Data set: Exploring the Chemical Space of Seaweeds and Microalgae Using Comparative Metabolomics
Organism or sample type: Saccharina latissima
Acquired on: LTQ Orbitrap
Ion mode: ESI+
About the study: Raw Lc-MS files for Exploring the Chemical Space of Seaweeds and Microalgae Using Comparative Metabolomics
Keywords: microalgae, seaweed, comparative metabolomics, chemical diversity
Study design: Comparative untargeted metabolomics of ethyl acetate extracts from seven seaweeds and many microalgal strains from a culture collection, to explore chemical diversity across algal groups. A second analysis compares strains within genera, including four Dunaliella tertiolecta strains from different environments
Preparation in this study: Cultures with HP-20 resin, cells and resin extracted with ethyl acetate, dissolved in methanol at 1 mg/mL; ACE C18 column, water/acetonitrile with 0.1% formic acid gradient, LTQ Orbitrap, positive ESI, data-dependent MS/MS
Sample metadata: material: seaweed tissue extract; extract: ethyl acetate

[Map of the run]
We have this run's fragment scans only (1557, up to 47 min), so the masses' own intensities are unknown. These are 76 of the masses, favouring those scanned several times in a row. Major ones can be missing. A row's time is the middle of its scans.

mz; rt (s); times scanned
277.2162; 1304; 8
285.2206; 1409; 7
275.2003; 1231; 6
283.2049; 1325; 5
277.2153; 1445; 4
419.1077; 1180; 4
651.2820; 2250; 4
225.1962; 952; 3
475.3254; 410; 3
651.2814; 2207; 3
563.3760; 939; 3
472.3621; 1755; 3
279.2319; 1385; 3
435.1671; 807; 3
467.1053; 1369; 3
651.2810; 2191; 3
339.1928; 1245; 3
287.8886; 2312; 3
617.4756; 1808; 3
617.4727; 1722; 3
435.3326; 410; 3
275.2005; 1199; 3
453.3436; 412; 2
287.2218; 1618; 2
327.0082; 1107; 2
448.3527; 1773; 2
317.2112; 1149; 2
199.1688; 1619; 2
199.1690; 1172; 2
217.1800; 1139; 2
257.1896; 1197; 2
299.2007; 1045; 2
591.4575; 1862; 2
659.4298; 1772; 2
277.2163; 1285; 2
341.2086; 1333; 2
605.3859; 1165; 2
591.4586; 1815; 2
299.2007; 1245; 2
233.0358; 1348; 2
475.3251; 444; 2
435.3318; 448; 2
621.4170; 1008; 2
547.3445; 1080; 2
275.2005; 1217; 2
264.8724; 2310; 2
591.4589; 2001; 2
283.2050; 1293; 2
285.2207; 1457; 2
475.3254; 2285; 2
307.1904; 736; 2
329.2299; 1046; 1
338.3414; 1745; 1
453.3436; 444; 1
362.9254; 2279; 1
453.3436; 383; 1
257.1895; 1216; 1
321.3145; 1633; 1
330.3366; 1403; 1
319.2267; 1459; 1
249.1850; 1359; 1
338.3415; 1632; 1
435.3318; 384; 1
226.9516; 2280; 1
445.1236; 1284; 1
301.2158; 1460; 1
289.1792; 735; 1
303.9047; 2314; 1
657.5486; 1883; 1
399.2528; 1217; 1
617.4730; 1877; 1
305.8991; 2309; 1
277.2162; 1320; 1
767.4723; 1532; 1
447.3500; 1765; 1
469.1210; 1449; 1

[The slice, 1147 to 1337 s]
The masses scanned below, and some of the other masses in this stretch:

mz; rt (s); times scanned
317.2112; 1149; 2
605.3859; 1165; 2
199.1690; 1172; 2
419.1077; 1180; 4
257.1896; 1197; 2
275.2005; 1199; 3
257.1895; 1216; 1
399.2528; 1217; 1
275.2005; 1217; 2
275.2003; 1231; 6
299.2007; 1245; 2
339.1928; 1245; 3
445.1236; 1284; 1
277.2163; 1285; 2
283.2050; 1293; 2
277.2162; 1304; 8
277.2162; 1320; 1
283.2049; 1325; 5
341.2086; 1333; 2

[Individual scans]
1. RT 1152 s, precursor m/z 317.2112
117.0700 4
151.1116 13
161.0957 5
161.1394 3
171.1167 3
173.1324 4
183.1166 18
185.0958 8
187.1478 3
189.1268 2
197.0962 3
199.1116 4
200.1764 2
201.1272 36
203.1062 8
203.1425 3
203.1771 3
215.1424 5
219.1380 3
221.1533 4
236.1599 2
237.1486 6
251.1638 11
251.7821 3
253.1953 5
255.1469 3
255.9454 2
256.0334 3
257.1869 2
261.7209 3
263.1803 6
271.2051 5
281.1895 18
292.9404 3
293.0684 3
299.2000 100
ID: Fragment formulas: 299.2000 C20H27O2+, 281.1895 C20H25O+, 251.1638 C15H23O3+, 201.1272 C14H17O+, 183.1166 C14H15+, 151.1116 C10H15O+. Ion formula C20H29O3+; adduct and structure open.

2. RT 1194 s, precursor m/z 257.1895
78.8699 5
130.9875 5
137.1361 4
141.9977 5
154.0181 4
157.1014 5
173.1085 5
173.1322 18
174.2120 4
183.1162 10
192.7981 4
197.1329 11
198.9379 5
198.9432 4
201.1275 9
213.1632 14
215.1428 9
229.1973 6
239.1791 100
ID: Neutral losses: H2O to 239.1791. Assigned ions: 239.1791 C18H23+, 173.1322 C13H17+. Best ion formula, uncertain: C18H25O+.

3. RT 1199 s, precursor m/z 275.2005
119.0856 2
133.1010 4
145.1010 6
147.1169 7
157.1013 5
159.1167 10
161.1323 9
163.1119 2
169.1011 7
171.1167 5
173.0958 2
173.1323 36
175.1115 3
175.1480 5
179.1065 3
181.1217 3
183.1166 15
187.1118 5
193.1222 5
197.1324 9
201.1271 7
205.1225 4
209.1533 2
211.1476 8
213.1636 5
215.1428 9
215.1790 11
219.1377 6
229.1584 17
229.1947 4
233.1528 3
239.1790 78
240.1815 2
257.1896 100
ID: Assigned product ions: 257.1896 C18H25O+, 239.1790 C18H23+. Ion formula C18H27O2+; adduct and structure open.

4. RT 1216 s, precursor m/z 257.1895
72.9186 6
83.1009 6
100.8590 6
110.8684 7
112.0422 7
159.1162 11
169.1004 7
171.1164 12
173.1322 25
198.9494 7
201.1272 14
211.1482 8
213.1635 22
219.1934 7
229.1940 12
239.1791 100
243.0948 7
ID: Neutral losses: H2O to 239.1791, CO to 229.1940, C4H8 to 201.1272. Peaks explained: 239.1791 C18H23+, 173.1322 C13H17+. Best ion formula, uncertain: C18H25O+.

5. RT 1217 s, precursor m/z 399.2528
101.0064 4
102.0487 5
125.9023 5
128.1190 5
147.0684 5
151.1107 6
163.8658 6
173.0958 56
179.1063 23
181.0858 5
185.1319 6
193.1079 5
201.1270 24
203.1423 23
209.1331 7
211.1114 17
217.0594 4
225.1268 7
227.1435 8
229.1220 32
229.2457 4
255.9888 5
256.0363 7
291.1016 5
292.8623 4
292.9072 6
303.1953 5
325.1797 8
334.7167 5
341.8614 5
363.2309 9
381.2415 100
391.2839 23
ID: Peaks explained: 381.2415 C25H33O3+, 229.1220 C15H17O2+, 173.0958 C12H13O+. Ion formula C25H35O4+; adduct and structure open. Class: Prenol lipids.

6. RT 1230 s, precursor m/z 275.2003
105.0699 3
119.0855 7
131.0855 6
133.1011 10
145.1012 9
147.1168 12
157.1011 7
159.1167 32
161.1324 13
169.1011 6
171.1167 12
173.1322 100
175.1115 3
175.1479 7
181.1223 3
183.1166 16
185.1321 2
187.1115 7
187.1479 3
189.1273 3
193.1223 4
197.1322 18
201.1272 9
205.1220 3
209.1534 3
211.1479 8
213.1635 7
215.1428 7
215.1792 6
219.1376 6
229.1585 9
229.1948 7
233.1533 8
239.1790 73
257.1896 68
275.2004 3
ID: Assigned product ions: 257.1896 C18H25O+, 239.1790 C18H23+, 173.1322 C13H17+. Ion formula C18H27O2+; adduct and structure open.

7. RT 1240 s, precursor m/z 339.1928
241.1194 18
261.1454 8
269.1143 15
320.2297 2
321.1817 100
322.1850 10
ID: Peaks explained: 321.1817 C18H21N6+, 269.1143 C13H13N6O+, 241.1194 C12H13N6+. Formula C18H22N6O ([M+H]+), rings plus double bonds: 11. No structure assigned.

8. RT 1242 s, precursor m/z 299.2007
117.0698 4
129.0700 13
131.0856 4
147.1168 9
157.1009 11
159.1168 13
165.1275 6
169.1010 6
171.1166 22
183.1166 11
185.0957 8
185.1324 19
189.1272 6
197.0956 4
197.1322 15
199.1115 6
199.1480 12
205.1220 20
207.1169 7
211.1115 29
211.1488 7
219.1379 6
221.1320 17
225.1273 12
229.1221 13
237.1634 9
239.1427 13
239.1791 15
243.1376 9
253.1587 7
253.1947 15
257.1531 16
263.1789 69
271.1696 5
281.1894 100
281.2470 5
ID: Ion formula C20H27O2+; adduct and structure open.

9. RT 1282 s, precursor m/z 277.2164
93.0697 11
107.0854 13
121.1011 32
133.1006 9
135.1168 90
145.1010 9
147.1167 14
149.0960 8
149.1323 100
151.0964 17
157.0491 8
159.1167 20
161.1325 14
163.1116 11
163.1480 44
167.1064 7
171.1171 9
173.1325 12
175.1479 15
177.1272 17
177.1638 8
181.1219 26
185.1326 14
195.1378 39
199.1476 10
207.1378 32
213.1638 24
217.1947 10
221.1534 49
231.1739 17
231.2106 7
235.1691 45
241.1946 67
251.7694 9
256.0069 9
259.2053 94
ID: Fragment formulas: 259.2053 C18H27O+, 149.1323 C11H17+, 135.1168 C10H15+. Ion formula C18H29O2+; adduct and structure open. Class: Fatty Acyls.

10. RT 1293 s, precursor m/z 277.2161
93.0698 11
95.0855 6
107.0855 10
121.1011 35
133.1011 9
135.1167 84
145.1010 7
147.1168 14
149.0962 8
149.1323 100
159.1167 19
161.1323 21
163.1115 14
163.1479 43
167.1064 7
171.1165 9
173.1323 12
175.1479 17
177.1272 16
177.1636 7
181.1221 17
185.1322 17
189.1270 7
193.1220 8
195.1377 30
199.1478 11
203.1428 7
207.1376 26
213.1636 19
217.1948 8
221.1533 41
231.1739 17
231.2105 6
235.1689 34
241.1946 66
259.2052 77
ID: Assigned product ions: 259.2052 C18H27O+, 241.1946 C18H25+, 149.1323 C11H17+, 135.1167 C10H15+. Ion formula C18H29O2+; adduct and structure open. Class: Fatty Acyls.

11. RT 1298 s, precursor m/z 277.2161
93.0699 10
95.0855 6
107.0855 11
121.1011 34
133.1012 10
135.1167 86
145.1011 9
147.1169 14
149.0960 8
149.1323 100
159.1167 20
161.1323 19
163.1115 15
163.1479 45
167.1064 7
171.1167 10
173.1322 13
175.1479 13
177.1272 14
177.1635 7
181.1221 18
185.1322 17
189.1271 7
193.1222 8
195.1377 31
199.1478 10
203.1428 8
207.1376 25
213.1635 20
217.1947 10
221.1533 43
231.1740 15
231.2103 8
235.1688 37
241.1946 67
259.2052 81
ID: Peaks explained: 259.2052 C18H27O+, 241.1946 C18H25+, 149.1323 C11H17+, 135.1167 C10H15+. Ion formula C18H29O2+; adduct and structure open. Class: Fatty Acyls.

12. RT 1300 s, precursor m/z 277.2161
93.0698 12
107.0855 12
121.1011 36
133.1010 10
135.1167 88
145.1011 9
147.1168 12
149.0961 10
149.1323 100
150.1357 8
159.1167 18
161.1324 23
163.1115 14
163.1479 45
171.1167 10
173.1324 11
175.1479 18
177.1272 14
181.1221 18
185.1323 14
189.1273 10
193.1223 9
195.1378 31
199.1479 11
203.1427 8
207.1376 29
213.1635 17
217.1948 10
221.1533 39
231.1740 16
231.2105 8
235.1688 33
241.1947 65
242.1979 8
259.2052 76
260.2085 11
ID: Fragments: 259.2052 C18H27O+, 241.1947 C18H25+, 149.1323 C11H17+, 135.1167 C10H15+. Ion formula C18H29O2+; adduct and structure open. Class: Fatty Acyls.

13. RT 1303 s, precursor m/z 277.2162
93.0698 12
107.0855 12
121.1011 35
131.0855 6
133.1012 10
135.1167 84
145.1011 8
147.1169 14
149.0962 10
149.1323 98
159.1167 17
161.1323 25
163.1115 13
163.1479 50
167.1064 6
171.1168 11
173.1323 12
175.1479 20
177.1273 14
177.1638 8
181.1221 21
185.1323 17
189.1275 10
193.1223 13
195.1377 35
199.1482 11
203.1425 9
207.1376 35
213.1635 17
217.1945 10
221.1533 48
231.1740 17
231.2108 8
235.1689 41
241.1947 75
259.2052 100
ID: Fragment formulas: 259.2052 C18H27O+, 149.1323 C11H17+. Ion formula C18H29O2+; adduct and structure open. Class: Fatty Acyls.

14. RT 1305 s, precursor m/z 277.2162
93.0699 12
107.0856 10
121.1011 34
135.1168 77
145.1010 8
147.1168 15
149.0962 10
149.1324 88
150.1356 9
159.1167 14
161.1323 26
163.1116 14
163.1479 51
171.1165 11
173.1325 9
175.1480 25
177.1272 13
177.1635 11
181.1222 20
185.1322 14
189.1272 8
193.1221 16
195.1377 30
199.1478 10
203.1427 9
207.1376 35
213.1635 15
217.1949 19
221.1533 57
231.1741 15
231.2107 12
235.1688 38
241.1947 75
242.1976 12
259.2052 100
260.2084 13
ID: Fragments: 259.2052 C18H27O+, 241.1947 C18H25+, 221.1533 C14H21O2+, 163.1479 C12H19+, 149.1324 C11H17+, 135.1168 C10H15+. Ion formula C18H29O2+; adduct and structure open. Class: Fatty Acyls.

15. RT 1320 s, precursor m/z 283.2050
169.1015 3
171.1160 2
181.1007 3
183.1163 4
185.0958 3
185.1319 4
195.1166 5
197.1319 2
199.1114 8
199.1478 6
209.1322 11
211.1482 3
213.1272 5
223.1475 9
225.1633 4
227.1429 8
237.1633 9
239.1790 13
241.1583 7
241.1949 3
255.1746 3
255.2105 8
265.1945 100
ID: Peaks explained: 265.1945 C20H25+, 239.1790 C18H23+. Best ion formula, uncertain: C20H27O+.

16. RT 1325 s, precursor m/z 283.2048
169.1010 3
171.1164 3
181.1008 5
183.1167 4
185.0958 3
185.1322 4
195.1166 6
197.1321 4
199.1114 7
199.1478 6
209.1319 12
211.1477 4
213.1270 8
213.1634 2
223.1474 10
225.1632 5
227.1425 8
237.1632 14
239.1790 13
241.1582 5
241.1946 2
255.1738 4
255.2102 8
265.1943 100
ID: Neutral losses: H2O to 265.1943, C2H6O to 237.1632. Fragment formulas: 265.1943 C20H25+, 239.1790 C18H23+, 237.1632 C18H21+, 209.1319 C16H17+. Best ion formula, uncertain: C20H27O+.

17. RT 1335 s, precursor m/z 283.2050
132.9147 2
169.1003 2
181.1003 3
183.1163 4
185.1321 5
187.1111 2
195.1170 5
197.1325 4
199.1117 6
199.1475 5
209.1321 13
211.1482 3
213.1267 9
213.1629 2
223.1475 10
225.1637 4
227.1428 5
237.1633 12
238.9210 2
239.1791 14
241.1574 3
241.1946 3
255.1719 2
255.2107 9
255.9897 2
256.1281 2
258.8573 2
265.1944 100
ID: Assigned product ions: 265.1944 C20H25+, 239.1791 C18H23+, 237.1633 C18H21+, 223.1475 C17H19+, 213.1267 C15H17O+, 209.1321 C16H17+. Best ion formula, uncertain: C20H27O+.

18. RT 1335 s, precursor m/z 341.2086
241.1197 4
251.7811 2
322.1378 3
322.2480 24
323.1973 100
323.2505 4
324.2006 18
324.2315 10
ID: Neutral losses: H2O to 323.1973. Likely formula C20H30O3 ([M+Na]+, ion C20H30NaO3+).
Chance of each structure for C20H30O3 [M+Na]+:
- CCCCCC(O)C=CC=CCC=CC=CC1CCCC(=O)O1: 9%
- CCCCCC(O)C=CC=CC=C1OC1CC=CCCCC=O: 4%
- other: 87%

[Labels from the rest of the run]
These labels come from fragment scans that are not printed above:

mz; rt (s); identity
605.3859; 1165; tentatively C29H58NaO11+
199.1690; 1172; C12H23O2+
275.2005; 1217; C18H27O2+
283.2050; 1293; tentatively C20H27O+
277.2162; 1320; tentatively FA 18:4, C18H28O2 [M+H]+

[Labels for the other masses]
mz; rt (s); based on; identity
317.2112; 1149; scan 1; C20H29O3+
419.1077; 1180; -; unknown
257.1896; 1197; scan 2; tentatively C18H25O+
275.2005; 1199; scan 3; C18H27O2+
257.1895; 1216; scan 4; tentatively C18H25O+
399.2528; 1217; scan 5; C25H35O4+
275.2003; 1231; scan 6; C18H27O2+
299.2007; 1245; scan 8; C20H27O2+
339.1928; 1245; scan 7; probably C18H22N6O [M+H]+
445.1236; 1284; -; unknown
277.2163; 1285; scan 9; C18H29O2+
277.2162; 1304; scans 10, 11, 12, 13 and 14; C18H29O2+
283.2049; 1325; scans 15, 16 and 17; tentatively C20H27O+
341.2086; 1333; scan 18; probably C20H30O3 [M+Na]+